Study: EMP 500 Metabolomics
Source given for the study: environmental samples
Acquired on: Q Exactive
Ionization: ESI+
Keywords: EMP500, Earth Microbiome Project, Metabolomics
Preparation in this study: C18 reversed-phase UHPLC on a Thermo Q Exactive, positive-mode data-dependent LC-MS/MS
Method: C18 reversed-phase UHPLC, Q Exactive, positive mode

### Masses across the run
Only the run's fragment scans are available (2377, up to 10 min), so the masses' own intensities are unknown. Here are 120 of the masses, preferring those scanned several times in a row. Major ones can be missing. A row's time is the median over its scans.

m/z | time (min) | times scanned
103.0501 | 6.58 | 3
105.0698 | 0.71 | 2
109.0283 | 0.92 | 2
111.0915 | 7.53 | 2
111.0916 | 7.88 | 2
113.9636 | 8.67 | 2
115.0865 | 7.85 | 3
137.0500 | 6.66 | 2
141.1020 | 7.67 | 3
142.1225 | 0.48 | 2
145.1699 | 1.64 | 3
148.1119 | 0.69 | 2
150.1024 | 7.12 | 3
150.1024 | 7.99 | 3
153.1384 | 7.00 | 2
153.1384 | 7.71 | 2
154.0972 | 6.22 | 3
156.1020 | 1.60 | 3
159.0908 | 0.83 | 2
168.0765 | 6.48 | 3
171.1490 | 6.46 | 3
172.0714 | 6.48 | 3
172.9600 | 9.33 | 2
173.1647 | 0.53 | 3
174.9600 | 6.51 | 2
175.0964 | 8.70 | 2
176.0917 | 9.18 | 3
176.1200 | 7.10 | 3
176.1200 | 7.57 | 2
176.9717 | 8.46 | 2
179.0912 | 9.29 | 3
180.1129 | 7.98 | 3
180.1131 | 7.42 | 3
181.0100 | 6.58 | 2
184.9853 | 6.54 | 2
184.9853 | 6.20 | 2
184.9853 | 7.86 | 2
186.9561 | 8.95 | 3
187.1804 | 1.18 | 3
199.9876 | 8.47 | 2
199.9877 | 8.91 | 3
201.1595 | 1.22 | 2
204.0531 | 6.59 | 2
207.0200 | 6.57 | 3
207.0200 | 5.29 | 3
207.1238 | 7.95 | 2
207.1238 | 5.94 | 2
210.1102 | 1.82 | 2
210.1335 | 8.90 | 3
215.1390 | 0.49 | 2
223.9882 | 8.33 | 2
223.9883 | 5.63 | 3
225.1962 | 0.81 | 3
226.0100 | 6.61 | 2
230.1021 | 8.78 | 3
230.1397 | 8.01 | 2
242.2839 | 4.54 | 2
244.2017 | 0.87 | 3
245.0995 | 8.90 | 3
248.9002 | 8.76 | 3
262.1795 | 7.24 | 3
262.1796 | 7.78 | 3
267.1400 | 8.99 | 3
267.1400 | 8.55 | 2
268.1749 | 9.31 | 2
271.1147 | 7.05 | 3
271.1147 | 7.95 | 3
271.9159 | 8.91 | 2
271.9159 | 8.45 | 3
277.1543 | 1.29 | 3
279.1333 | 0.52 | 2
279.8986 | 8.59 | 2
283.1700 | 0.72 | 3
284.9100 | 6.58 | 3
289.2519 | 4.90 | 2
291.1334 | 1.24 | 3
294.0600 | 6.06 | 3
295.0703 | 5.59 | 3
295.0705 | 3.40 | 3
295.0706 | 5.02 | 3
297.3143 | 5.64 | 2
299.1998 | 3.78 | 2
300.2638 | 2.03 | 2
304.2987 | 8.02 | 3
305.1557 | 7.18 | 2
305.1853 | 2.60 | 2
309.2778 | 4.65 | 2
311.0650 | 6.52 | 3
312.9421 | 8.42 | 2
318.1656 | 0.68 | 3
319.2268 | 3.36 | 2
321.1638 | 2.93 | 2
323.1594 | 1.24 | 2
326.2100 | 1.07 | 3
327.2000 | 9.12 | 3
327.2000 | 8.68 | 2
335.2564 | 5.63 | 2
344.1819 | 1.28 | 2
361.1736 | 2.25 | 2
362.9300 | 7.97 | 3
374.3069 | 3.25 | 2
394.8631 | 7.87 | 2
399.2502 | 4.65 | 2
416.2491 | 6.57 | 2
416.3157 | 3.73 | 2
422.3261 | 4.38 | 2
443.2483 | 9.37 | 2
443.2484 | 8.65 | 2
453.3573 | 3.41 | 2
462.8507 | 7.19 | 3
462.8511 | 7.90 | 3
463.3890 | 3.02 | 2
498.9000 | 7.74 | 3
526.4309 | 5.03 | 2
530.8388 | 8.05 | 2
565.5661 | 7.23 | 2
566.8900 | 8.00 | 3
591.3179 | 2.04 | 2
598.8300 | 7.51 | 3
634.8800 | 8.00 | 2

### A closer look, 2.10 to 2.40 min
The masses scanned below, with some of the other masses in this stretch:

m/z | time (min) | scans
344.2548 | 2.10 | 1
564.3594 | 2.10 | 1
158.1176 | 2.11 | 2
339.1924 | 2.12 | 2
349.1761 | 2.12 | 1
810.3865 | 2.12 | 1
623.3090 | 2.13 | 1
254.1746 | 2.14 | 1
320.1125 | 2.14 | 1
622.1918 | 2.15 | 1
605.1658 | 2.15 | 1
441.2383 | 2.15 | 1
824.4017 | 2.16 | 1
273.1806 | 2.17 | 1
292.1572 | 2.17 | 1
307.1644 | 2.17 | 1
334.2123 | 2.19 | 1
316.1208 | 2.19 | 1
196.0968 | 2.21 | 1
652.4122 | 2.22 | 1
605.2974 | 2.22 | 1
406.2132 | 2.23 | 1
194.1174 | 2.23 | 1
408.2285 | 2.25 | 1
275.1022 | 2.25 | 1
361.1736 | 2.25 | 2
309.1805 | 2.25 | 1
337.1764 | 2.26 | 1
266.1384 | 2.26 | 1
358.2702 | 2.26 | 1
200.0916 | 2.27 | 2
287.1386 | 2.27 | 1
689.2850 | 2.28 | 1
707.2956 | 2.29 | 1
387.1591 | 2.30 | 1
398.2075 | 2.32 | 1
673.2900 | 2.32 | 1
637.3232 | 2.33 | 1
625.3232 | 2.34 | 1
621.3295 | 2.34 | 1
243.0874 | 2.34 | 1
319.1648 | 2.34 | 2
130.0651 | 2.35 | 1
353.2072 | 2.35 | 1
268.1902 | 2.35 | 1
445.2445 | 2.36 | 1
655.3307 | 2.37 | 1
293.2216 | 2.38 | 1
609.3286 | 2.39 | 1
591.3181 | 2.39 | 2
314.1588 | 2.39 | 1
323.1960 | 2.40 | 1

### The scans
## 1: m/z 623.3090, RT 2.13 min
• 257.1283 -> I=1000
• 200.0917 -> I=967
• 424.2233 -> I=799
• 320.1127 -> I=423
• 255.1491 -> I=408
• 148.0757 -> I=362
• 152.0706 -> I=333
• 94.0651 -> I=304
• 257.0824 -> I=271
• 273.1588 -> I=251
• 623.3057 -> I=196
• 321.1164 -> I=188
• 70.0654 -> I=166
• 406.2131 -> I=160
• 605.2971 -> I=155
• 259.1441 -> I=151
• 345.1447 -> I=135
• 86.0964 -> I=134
Neutral losses: H2O to 605.2971. Small ions: 152.0706 C8H10NO2+, 94.0651 C6H8N+, 86.0964 C5H12N+, 70.0654 C4H8N+.

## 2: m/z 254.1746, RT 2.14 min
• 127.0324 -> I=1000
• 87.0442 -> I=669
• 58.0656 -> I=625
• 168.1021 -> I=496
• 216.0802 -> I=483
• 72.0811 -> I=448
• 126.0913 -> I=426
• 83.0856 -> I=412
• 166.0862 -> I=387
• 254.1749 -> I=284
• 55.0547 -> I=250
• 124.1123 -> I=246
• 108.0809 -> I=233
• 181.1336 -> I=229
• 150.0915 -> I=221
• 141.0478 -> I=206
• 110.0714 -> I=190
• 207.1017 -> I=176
Tentative composition C14H24NO3+. Estimated probability 0.55.
Annotated peaks:
  55.0547: C4H7+ (loss of C10H17NO3)
  58.0656: C3H8N+ (loss of C11H16O3)
  72.0811: C4H10N+ (loss of C10H14O3)
  83.0856: C6H11+ (loss of C8H13NO3)
  87.0442: C4H7O2+ (loss of C10H17NO)
  108.0809: C7H10N+ (loss of C7H14O3)
  124.1123: C8H14N+ (loss of C6H10O3)
  126.0913: C7H12NO+ (loss of C7H12O2)
  150.0915: C9H12NO+ (loss of C5H12O2)
  166.0862: C9H12NO2+ (loss of C5H12O)
  168.1021: C9H14NO2+ (loss of C5H10O)
  254.1749: C14H24NO3+ (precursor)

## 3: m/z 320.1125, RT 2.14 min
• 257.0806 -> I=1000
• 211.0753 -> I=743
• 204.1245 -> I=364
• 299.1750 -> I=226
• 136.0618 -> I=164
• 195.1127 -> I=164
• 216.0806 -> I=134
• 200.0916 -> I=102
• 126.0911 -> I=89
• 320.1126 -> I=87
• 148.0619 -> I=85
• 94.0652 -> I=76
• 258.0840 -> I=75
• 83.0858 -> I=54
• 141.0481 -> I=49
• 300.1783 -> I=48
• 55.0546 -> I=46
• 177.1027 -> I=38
Tentative composition C16H18NO6+. Estimated probability 0.69.
Chance of each structure for C16H14O6 [M+NH4]+:
  2-[4-[5-(carboxymethyl)-2-hydroxyphenoxy]phenyl]acetic acid, O=C(O)Cc1ccc(Oc2cc(CC(=O)O)ccc2O)cc1 0.11
  O=C(O)Cc1ccc(O)c(-c2cc(CC(=O)O)ccc2O)c1 0.06
  2,3-bis(4-hydroxyphenyl)butanedioic acid, O=C(O)C(c1ccc(O)cc1)C(C(=O)O)c1ccc(O)cc1 0.03
  not listed 0.80
Annotated peaks:
  55.0546: C4H7+
  83.0858: C6H11+
  200.0916: C9H14NO4+ (loss of C7H4O2)
  211.0753: C14H11O2+ (loss of C2H7NO4)
  257.0806: C15H13O4+ (loss of CH5NO2)
  320.1126: C16H18NO6+ (precursor)

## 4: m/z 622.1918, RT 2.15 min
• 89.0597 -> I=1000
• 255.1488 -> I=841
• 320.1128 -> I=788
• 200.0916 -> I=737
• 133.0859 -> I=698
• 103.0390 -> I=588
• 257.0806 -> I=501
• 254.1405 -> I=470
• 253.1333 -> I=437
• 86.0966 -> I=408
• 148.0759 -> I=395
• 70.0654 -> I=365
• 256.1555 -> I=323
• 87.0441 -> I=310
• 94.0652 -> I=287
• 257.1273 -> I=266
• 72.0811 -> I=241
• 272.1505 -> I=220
Small ions: 133.0859 C6H13O3+, 103.0390 C4H7O3+, 94.0652 C6H8N+, 89.0597 C4H9O2+, 87.0441 C4H7O2+, 86.0966 C5H12N+, 72.0811 C4H10N+, 70.0654 C4H8N+.

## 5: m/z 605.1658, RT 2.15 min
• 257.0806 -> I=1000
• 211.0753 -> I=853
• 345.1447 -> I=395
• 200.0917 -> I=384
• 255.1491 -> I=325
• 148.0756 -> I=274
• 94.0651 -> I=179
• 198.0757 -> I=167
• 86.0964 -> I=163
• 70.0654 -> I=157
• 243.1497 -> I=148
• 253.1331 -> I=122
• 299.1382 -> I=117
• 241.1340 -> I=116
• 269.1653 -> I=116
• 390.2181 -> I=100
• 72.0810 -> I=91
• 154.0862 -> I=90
Formula candidates: C20H33N2O19+ 0.47. Small ions: 154.0862 C8H12NO2+, 94.0651 C6H8N+, 86.0964 C5H12N+, 72.0810 C4H10N+, 70.0654 C4H8N+.

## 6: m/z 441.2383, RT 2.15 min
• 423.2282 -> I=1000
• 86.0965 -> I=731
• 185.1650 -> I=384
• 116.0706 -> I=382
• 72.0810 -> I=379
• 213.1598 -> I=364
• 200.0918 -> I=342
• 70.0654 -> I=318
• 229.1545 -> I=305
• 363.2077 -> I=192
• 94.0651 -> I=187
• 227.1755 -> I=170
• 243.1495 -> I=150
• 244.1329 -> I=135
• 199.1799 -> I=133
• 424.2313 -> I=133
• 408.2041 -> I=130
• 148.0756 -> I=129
C25H33N2O5+; most likely C25H32N2O5 as [M+H]+. No structure assigned. Estimated probability 0.75.
Chance of each structure for C25H32N2O5 [M+H]+:
  Ifetroban, CCCCCNC(=O)c1coc(C2C3CCC(O3)C2Cc2ccccc2CCC(=O)O)n1 0.32
  not listed 0.68
Annotated peaks:
  70.0654: C4H8N+
  72.0810: C4H10N+
  86.0965: C5H12N+
  94.0651: C6H8N+
  116.0706: C5H10NO2+
  148.0756: C9H10NO+
  185.1650: C10H21N2O+
  199.1799: C11H23N2O+
  200.0918: C9H14NO4+
  213.1598: C11H21N2O2+
  227.1755: C12H23N2O2+
  229.1545: C11H21N2O3+
  243.1495: C15H19N2O+ (loss of C10H14O4)
  244.1329: C15H18NO2+ (loss of C10H15NO3)
  363.2077: C23H27N2O2+ (loss of C2H6O3)
  408.2041: C24H28N2O4+•
  423.2282: C25H31N2O4+ (loss of H2O)

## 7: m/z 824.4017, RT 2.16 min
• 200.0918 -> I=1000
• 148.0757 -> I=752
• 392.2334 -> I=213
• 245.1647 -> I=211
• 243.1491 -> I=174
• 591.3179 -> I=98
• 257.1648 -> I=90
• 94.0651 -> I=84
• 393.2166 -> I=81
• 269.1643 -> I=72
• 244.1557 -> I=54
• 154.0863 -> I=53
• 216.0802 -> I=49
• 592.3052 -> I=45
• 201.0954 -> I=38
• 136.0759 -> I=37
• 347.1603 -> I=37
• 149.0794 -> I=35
Small ions: 154.0863 C8H12NO2+, 94.0651 C6H8N+.

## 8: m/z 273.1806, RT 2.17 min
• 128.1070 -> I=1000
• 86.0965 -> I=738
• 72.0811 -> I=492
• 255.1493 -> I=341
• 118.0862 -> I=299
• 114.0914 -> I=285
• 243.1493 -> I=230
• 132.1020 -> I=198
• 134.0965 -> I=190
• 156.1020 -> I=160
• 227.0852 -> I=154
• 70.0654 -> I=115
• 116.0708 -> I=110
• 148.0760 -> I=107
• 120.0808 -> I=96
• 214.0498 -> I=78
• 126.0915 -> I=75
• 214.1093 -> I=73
C13H25N2O4+; most likely C13H24N2O4 as [M+H]+. No structure assigned. Estimated probability 0.92. Likely class: Carboxylic acids and derivatives.
Chance of each structure for C13H24N2O4 [M+H]+:
  CC(=O)NC(CC(C)C)C(=O)NC(C(=O)O)C(C)C 0.05
  CCC(C)C(NC(C)=O)C(=O)NC(C(=O)O)C(C)C (in silico) 0.05
  CC(=O)NC(C(=O)NC(CC(C)C)C(=O)O)C(C)C 0.04
  not listed 0.86
Annotated peaks:
  70.0654: C4H8N+
  72.0811: C4H10N+
  86.0965: C5H12N+ (loss of C8H13NO4)
  114.0914: C6H12NO+ (loss of C7H13NO3)
  116.0708: C5H10NO2+ (loss of C8H15NO2)
  118.0862: C5H12NO2+ (loss of C8H13NO2)
  120.0808: C8H10N+
  126.0915: C7H12NO+ (loss of C6H13NO3)
  128.1070: C7H14NO+ (loss of C6H11NO3)
  132.1020: C6H14NO2+ (loss of C7H11NO2)
  134.0965: C9H12N+
  148.0760: C9H10NO+
  156.1020: C8H14NO2+ (loss of C5H11NO2)

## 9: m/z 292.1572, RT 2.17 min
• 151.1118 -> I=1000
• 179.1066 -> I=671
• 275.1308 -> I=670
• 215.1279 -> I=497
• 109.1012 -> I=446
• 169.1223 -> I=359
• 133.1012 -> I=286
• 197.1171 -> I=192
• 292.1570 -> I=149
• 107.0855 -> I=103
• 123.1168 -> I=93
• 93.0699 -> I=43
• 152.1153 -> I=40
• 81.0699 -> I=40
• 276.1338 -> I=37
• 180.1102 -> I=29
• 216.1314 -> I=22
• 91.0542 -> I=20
Tentative composition C13H26NO4S+. Estimated probability 0.81.
Annotated peaks:
  93.0699: C7H9+
  107.0855: C8H11+
  109.1012: C8H13+ (loss of C5H13NO4S)
  123.1168: C9H15+ (loss of C4H11NO4S)
  133.1012: C10H13+
  151.1118: C10H15O+
  169.1223: C10H17O2+ (loss of C3H9NO2S)
  179.1066: C11H15O2+
  197.1171: C11H17O3+
  215.1279: C11H19O4+ (loss of C2H7NS)
  275.1308: C13H23O4S+ (loss of NH3)
  292.1570: C13H26NO4S+ (precursor)

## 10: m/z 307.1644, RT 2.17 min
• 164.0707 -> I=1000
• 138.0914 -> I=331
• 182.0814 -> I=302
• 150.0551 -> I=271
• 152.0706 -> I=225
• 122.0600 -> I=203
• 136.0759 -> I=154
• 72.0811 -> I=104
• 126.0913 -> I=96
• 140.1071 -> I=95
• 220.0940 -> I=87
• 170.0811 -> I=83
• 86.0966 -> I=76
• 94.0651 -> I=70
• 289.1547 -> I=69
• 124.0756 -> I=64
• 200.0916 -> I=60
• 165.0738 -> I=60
The ion is C16H23N2O4+. Estimated probability 0.99.
Annotated peaks:
  72.0811: C4H10N+
  86.0966: C5H12N+
  94.0651: C6H8N+
  122.0600: C7H8NO+ (loss of C9H15NO3)
  124.0756: C7H10NO+ (loss of C9H13NO3)
  126.0913: C7H12NO+ (loss of C9H11NO3)
  136.0759: C8H10NO+ (loss of C8H13NO3)
  138.0914: C8H12NO+ (loss of C8H11NO3)
  140.1071: C8H14NO+ (loss of C8H9NO3)
  150.0551: C8H8NO2+ (loss of C8H15NO2)
  152.0706: C8H10NO2+ (loss of C8H13NO2)
  164.0707: C9H10NO2+ (loss of C7H13NO2)
  170.0811: C8H12NO3+ (loss of C8H11NO)
  182.0814: C9H12NO3+ (loss of C7H11NO)
  200.0916: C9H14NO4+ (loss of C7H9N)
  289.1547: C16H21N2O3+ (loss of H2O)

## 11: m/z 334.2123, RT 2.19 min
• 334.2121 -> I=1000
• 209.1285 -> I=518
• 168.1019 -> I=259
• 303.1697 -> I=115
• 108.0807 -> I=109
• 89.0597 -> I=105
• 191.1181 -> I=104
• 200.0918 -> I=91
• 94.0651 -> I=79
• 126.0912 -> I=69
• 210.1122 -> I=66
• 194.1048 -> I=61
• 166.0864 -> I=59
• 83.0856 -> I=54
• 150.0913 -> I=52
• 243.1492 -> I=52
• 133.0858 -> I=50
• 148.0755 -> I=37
Formula only (level 4): C18H27N3O3, [M+H]+.
Annotated peaks:
  83.0856: C6H11+
  94.0651: C6H8N+
  108.0807: C7H10N+
  126.0912: C7H12NO+
  148.0755: C9H10NO+ (loss of C9H18N2O2)
  150.0913: C9H12NO+ (loss of C9H16N2O2)
  166.0864: C9H12NO2+ (loss of C9H16N2O)
  168.1019: C9H14NO2+ (loss of C9H14N2O)
  191.1181: C11H15N2O+ (loss of C7H13NO2)
  194.1048: C10H14N2O2+•
  209.1285: C11H17N2O2+ (loss of C7H11NO)
  210.1122: C11H16NO3+ (loss of C7H12N2)
  243.1492: C15H19N2O+ (loss of C3H9NO2)
  303.1697: C17H23N2O3+ (loss of CH5N)
  334.2121: C18H28N3O3+ (precursor)

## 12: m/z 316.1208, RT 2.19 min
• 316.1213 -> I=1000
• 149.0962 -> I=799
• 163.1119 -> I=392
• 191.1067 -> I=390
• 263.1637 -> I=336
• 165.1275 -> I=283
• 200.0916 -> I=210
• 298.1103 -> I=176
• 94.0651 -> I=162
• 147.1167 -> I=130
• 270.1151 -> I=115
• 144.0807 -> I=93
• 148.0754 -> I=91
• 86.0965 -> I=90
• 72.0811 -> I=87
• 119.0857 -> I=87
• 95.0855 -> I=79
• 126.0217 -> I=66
C14H22NO5S+; most likely C14H21NO5S as [M+H]+. No structure assigned. Estimated probability 0.70.
Annotated peaks:
  72.0811: C4H10N+
  86.0965: C5H12N+
  94.0651: C6H8N+
  95.0855: C7H11+
  119.0857: C9H11+ (loss of C5H11NO5S)
  126.0217: C2H8NO3S+ (loss of C12H14O2)
  144.0807: C10H10N+
  147.1167: C11H15+ (loss of C3H7NO5S)
  148.0754: C9H10NO+ (loss of C5H12O4S)
  149.0962: C10H13O+ (loss of C4H9NO4S)
  163.1119: C11H15O+ (loss of C3H7NO4S)
  165.1275: C11H17O+ (loss of C3H5NO4S)
  191.1067: C12H15O2+ (loss of C2H7NO3S)
  200.0916: C9H14NO4+ (loss of C5H8OS)
  270.1151: C13H20NO3S+ (loss of CH2O2)
  298.1103: C14H20NO4S+ (loss of H2O)
  316.1213: C14H22NO5S+ (precursor)

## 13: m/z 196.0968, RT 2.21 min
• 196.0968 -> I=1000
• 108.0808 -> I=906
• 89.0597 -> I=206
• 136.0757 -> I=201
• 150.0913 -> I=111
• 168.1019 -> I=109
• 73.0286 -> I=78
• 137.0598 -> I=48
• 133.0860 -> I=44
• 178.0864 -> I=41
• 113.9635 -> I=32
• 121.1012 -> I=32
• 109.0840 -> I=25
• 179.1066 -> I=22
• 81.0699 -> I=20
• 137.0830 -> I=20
The ion is C10H14NO3+. Estimated probability 1.00.
Annotated peaks:
  73.0286: C3H5O2+ (loss of C7H9NO)
  89.0597: C4H9O2+ (loss of C6H5NO)
  108.0808: C7H10N+ (loss of C3H4O3)
  136.0757: C8H10NO+ (loss of C2H4O2)
  137.0598: C8H9O2+ (loss of C2H5NO)
  150.0913: C9H12NO+ (loss of CH2O2)
  168.1019: C9H14NO2+ (loss of CO)
  178.0864: C10H12NO2+ (loss of H2O)
  196.0968: C10H14NO3+ (precursor)

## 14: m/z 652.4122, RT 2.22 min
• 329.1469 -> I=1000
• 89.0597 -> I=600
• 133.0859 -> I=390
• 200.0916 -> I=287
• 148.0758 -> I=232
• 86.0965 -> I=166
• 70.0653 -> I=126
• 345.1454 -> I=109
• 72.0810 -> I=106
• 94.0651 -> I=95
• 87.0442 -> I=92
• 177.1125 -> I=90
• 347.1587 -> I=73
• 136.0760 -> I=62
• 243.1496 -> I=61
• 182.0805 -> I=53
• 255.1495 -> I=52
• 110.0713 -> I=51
Tentative composition C28H62NO15+. Estimated probability 0.72.
Annotated peaks:
  87.0442: C4H7O2+
  89.0597: C4H9O2+
  133.0859: C6H13O3+
  177.1125: C8H17O4+
  182.0805: C9H12NO3+
  200.0916: C9H14NO4+
  329.1469: C15H23NO7+•

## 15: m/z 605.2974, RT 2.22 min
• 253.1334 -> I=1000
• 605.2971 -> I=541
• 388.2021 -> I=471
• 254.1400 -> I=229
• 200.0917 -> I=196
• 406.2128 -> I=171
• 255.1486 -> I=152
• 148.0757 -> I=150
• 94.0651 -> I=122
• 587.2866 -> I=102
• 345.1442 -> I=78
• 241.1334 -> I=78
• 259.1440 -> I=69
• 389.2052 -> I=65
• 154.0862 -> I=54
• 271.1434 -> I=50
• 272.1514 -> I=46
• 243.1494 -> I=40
C33H41N4O7+; most likely C33H40N4O7 as [M+H]+. No structure assigned. Estimated probability 0.92. Likely class: Tetrapyrroles and derivatives.
Annotated peaks:
  94.0651: C6H8N+
  148.0757: C9H10NO+
  154.0862: C8H12NO2+
  200.0917: C9H14NO4+
  241.1334: C15H17N2O+
  243.1494: C15H19N2O+
  253.1334: C16H17N2O+
  254.1400: C13H20NO4+
  255.1486: C16H19N2O+
  259.1440: C15H19N2O2+
  271.1434: C16H19N2O2+
  345.1442: C18H21N2O5+
  388.2021: C24H26N3O2+
  406.2128: C24H28N3O3+ (loss of C9H13NO4)
  587.2866: C33H39N4O6+ (loss of H2O)
  605.2971: C33H41N4O7+ (precursor)

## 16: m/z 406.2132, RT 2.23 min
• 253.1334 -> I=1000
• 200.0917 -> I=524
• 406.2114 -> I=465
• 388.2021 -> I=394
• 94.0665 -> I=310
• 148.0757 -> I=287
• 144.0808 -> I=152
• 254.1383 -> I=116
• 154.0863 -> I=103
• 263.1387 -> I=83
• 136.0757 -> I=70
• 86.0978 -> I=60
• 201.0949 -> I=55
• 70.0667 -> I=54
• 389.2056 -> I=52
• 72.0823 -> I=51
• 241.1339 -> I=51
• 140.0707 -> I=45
Tentative composition C24H28N3O3+. Estimated probability 0.59.
Annotated peaks:
  136.0757: C8H10NO+
  140.0707: C7H10NO2+
  144.0808: C10H10N+
  148.0757: C9H10NO+
  154.0863: C8H12NO2+
  241.1339: C15H17N2O+ (loss of C9H11NO2)
  253.1334: C16H17N2O+ (loss of C8H11NO2)
  263.1387: C14H19N2O3+ (loss of C10H9N)
  388.2021: C24H26N3O2+ (loss of H2O)
  406.2114: C24H28N3O3+ (precursor)

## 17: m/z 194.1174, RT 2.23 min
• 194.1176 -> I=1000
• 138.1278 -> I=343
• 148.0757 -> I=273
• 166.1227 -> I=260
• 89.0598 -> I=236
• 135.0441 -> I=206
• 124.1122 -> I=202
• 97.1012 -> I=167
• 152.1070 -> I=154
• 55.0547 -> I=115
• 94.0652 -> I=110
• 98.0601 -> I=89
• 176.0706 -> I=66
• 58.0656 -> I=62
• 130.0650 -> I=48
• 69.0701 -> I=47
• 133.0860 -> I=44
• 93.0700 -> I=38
C11H16NO2+; most likely C11H15NO2 as [M+H]+. No structure assigned. A better scan would help confirm this. Estimated probability 0.76.
Chance of each structure for C11H15NO2 [M+H]+:
  Butyl 4-aminobenzoate, CCCCOC(=O)c1ccc(N)cc1 0.11
  not listed 0.89
Annotated peaks:
  55.0547: C4H7+ (loss of C7H9NO2)
  58.0656: C3H8N+ (loss of C8H8O2)
  69.0701: C5H9+ (loss of C6H7NO2)
  93.0700: C7H9+ (loss of C4H7NO2)
  94.0652: C6H8N+ (loss of C5H8O2)
  97.1012: C7H13+ (loss of C4H3NO2)
  98.0601: C5H8NO+ (loss of C6H8O)
  124.1122: C8H14N+ (loss of C3H2O2)
  130.0650: C9H8N+
  135.0441: C8H7O2+ (loss of C3H9N)
  138.1278: C9H16N+ (loss of C2O2)
  148.0757: C9H10NO+ (loss of C2H6O)
  152.1070: C9H14NO+ (loss of C2H2O)
  166.1227: C10H16NO+ (loss of CO)
  194.1176: C11H16NO2+ (precursor)

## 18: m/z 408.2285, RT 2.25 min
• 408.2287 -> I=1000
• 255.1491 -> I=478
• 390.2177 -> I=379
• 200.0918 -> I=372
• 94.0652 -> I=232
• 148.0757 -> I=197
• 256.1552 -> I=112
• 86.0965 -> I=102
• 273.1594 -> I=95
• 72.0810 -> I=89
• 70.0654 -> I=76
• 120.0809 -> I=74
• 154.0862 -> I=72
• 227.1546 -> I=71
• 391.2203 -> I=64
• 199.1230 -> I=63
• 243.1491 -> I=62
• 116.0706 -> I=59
C24H30N3O3+; most likely C24H29N3O3 as [M+H]+. No structure assigned. Estimated probability 0.75.
Annotated peaks:
  70.0654: C4H8N+
  72.0810: C4H10N+
  86.0965: C5H12N+
  94.0652: C6H8N+
  116.0706: C5H10NO2+
  120.0809: C8H10N+
  148.0757: C9H10NO+
  154.0862: C8H12NO2+
  199.1230: C13H15N2+
  227.1546: C15H19N2+ (loss of C9H11NO3)
  243.1491: C15H19N2O+ (loss of C9H11NO2)
  255.1491: C16H19N2O+ (loss of C8H11NO2)
  273.1594: C16H21N2O2+ (loss of C8H9NO)
  390.2177: C24H28N3O2+ (loss of H2O)
  408.2287: C24H30N3O3+ (precursor)

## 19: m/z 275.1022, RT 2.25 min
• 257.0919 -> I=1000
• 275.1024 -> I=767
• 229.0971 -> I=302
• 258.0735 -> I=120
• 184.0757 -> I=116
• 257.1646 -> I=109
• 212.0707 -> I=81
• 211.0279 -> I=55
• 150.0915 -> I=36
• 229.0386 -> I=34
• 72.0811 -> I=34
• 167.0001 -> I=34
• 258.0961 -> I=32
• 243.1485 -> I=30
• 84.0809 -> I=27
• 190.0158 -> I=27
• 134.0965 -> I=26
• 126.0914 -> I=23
C14H15N2O4+; most likely C14H14N2O4 as [M+H]+. No structure assigned. Estimated probability 0.82.
Annotated peaks:
  184.0757: C12H10NO+ (loss of C2H5NO3)
  212.0707: C13H10NO2+ (loss of CH5NO2)
  229.0971: C13H13N2O2+ (loss of CH2O2)
  257.0919: C14H13N2O3+ (loss of H2O)
  275.1024: C14H15N2O4+ (precursor)

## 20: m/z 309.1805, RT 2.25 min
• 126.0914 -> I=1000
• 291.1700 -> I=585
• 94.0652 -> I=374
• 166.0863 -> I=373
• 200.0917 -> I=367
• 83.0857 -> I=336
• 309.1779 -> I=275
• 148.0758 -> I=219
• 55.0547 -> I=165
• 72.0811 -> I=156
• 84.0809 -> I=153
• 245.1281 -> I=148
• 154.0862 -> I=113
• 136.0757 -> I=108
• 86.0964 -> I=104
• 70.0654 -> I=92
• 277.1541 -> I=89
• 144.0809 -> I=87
The ion is C16H25N2O4+. Estimated probability 0.93.
Annotated peaks:
  55.0547: C4H7+
  70.0654: C4H8N+
  72.0811: C4H10N+
  83.0857: C6H11+
  84.0809: C5H10N+
  86.0964: C5H12N+
  94.0652: C6H8N+
  126.0914: C7H12NO+ (loss of C9H13NO3)
  136.0757: C8H10NO+ (loss of C8H15NO3)
  144.0809: C10H10N+ (loss of C6H15NO4)
  148.0758: C9H10NO+ (loss of C7H15NO3)
  154.0862: C8H12NO2+ (loss of C8H13NO2)
  166.0863: C9H12NO2+ (loss of C7H13NO2)
  200.0917: C9H14NO4+ (loss of C7H11N)
  245.1281: C14H17N2O2+
  277.1541: C15H21N2O3+ (loss of CH4O)
  291.1700: C16H23N2O3+ (loss of H2O)
  309.1779: C16H25N2O4+ (precursor)

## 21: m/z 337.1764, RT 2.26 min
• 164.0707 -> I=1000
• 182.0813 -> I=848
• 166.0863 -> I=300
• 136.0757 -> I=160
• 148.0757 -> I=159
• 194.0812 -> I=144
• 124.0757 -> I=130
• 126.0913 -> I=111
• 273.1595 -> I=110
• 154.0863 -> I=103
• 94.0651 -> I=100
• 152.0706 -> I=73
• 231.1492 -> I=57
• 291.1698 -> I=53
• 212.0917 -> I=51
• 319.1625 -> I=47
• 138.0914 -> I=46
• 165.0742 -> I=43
C17H25N2O5+; most likely C17H24N2O5 as [M+H]+. No structure assigned. Estimated probability 0.81.
Annotated peaks:
  94.0651: C6H8N+
  124.0757: C7H10NO+
  126.0913: C7H12NO+
  136.0757: C8H10NO+
  138.0914: C8H12NO+ (loss of C9H13NO4)
  148.0757: C9H10NO+ (loss of C8H15NO4)
  152.0706: C8H10NO2+ (loss of C9H15NO3)
  154.0863: C8H12NO2+ (loss of C9H13NO3)
  164.0707: C9H10NO2+ (loss of C8H15NO3)
  166.0863: C9H12NO2+ (loss of C8H13NO3)
  182.0813: C9H12NO3+ (loss of C8H13NO2)
  194.0812: C10H12NO3+ (loss of C7H13NO2)
  212.0917: C10H14NO4+ (loss of C7H11NO)
  231.1492: C14H19N2O+ (loss of C3H6O4)
  273.1595: C16H21N2O2+ (loss of CH2O2 + H2O)
  291.1698: C16H23N2O3+ (loss of CH2O2)

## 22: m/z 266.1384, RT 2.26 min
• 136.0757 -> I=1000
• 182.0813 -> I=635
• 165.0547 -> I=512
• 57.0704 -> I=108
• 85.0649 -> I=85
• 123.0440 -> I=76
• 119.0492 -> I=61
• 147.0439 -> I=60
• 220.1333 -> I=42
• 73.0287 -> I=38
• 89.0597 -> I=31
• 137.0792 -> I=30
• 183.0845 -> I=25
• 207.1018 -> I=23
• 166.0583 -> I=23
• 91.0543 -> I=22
The ion is C14H20NO4+. Estimated probability 1.00. Likely class: Carboxylic acids and derivatives.
Annotated peaks:
  57.0704: C4H9+
  85.0649: C5H9O+ (loss of C9H11NO3)
  119.0492: C8H7O+ (loss of C6H13NO3)
  123.0440: C7H7O2+ (loss of C7H13NO2)
  136.0757: C8H10NO+ (loss of C6H10O3)
  147.0439: C9H7O2+ (loss of C5H13NO2)
  165.0547: C9H9O3+ (loss of C5H11NO)
  182.0813: C9H12NO3+ (loss of C5H8O)
  220.1333: C13H18NO2+ (loss of CH2O2)

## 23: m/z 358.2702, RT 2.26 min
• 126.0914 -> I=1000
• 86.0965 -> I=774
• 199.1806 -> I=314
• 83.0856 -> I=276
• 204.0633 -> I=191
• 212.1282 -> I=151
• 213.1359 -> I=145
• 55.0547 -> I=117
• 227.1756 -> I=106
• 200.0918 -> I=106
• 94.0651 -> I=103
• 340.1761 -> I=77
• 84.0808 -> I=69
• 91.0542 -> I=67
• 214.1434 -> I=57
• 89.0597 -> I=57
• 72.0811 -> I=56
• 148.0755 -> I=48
Tentatively Leu-Leu-Ile, CCC(C)C(NC(=O)C(CC(C)C)NC(=O)C(N)CC(C)C)C(=O)O or a related isomer (C18H35N3O4, [M+H]+). Estimated probability 0.50.
Annotated peaks:
  55.0547: C4H7+
  72.0811: C4H10N+
  83.0856: C6H11+
  84.0808: C5H10N+
  86.0965: C5H12N+
  91.0542: C7H7+
  94.0651: C6H8N+
  126.0914: C7H12NO+
  148.0755: C9H10NO+
  199.1806: C11H23N2O+ (loss of C7H13NO3)
  200.0918: C9H14NO4+ (loss of C9H22N2)
  212.1282: C11H18NO3+ (loss of C7H18N2O)
  214.1434: C11H20NO3+ (loss of C7H16N2O)
  227.1756: C12H23N2O2+ (loss of C6H13NO2)

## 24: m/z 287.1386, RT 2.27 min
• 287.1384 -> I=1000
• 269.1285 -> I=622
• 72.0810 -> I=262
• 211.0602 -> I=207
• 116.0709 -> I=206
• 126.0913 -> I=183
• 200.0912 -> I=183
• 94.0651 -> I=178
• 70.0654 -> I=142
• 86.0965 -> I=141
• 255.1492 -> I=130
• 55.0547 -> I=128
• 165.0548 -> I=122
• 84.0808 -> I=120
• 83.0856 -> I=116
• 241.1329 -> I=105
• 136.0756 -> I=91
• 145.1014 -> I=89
The ion is C16H19N2O3+. Estimated probability 0.93.
Annotated peaks:
  55.0547: C4H7+
  70.0654: C4H8N+
  72.0810: C4H10N+
  83.0856: C6H11+
  84.0808: C5H10N+
  86.0965: C5H12N+
  94.0651: C6H8N+ (loss of C10H11NO3)
  116.0709: C5H10NO2+ (loss of C11H9NO)
  126.0913: C7H12NO+ (loss of C9H7NO2)
  136.0756: C8H10NO+ (loss of C8H9NO2)
  145.1014: C11H13+ (loss of C5H6N2O3)
  165.0548: C9H9O3+ (loss of C7H10N2)
  241.1329: C15H17N2O+ (loss of CH2O2)
  269.1285: C16H17N2O2+ (loss of H2O)
  287.1384: C16H19N2O3+ (precursor)

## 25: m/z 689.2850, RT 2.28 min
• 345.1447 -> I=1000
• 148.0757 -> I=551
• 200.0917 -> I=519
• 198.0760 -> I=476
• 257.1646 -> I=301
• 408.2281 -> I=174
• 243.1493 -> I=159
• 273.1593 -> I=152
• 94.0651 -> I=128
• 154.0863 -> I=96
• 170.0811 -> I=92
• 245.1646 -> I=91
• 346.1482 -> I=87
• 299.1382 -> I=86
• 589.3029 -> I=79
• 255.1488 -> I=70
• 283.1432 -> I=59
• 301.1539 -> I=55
The ion at 345.1447 would be the monomer if this is a proton-bound dimer. Small ions: 154.0863 C8H12NO2+, 94.0651 C6H8N+.

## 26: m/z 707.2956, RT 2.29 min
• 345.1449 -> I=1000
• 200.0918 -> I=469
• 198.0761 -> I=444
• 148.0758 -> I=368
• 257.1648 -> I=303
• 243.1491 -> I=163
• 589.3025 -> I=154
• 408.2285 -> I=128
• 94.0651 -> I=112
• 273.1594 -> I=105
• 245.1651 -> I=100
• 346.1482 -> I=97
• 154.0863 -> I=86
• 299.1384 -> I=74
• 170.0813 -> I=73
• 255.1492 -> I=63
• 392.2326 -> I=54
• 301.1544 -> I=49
Small ions: 170.0813 C8H12NO3+, 154.0863 C8H12NO2+, 94.0651 C6H8N+.

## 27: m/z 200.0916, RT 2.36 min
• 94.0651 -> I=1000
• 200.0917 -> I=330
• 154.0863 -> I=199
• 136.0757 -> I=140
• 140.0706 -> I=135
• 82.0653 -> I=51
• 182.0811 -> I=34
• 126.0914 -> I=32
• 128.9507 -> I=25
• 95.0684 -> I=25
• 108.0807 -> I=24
The ion is C9H14NO4+. Estimated probability 1.00.
Annotated peaks:
  82.0653: C5H8N+ (loss of C4H6O4)
  94.0651: C6H8N+ (loss of C3H6O4)
  136.0757: C8H10NO+ (loss of CH2O2 + H2O)
  140.0706: C7H10NO2+ (loss of C2H4O2)
  154.0863: C8H12NO2+ (loss of CH2O2)
  200.0917: C9H14NO4+ (precursor)

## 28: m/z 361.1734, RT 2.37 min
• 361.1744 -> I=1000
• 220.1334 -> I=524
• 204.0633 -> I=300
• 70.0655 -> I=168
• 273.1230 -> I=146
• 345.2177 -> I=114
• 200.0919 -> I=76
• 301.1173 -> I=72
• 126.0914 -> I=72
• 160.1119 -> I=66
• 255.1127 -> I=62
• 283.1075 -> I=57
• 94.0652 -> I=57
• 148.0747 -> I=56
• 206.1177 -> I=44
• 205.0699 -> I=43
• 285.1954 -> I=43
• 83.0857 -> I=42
Small ions: 160.1119 C11H14N+, 126.0914 C7H12NO+, 94.0652 C6H8N+, 83.0857 C6H11+, 70.0655 C4H8N+.

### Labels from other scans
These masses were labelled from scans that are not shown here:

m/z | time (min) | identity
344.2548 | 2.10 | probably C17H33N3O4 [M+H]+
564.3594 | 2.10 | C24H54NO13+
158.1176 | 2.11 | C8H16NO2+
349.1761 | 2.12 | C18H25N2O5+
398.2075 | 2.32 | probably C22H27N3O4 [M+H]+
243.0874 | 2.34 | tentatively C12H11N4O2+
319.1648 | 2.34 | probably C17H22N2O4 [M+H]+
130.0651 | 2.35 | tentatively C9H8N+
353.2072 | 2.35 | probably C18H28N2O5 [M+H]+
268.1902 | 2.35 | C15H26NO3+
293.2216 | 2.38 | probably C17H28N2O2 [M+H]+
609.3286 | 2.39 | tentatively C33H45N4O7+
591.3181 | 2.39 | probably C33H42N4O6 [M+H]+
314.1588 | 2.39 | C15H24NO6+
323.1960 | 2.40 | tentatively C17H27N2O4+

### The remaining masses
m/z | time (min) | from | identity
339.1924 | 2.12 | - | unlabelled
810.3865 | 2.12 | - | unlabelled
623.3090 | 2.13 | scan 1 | unlabelled
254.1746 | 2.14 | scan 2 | tentatively C14H24NO3+
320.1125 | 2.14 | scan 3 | tentatively C16H18NO6+
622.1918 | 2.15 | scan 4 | unlabelled
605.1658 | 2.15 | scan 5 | unlabelled
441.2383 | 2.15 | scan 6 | probably C25H32N2O5 [M+H]+
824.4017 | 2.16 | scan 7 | unlabelled
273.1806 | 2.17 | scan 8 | probably C13H24N2O4 [M+H]+
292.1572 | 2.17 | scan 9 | tentatively C13H26NO4S+
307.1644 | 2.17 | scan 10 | C16H23N2O4+
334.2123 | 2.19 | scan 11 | probably C18H27N3O3 [M+H]+
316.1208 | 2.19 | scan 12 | probably C14H21NO5S [M+H]+
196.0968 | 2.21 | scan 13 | C10H14NO3+
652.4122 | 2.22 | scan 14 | tentatively C28H62NO15+
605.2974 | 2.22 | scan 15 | probably C33H40N4O7 [M+H]+
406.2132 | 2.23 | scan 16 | tentatively C24H28N3O3+
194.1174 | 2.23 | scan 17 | probably C11H15NO2 [M+H]+
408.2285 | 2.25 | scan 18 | probably C24H29N3O3 [M+H]+
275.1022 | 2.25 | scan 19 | probably C14H14N2O4 [M+H]+
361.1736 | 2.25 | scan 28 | unlabelled
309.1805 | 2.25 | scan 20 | C16H25N2O4+
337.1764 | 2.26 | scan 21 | probably C17H24N2O5 [M+H]+
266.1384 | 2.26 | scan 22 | C14H20NO4+
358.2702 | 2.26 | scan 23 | tentatively Leu-Leu-Ile or an isomer, C18H35N3O4 [M+H]+
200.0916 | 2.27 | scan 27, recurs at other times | C9H14NO4+ (perhaps background, or a peak's tail)
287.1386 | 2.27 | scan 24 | C16H19N2O3+
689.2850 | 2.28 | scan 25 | unlabelled
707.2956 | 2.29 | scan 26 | unlabelled
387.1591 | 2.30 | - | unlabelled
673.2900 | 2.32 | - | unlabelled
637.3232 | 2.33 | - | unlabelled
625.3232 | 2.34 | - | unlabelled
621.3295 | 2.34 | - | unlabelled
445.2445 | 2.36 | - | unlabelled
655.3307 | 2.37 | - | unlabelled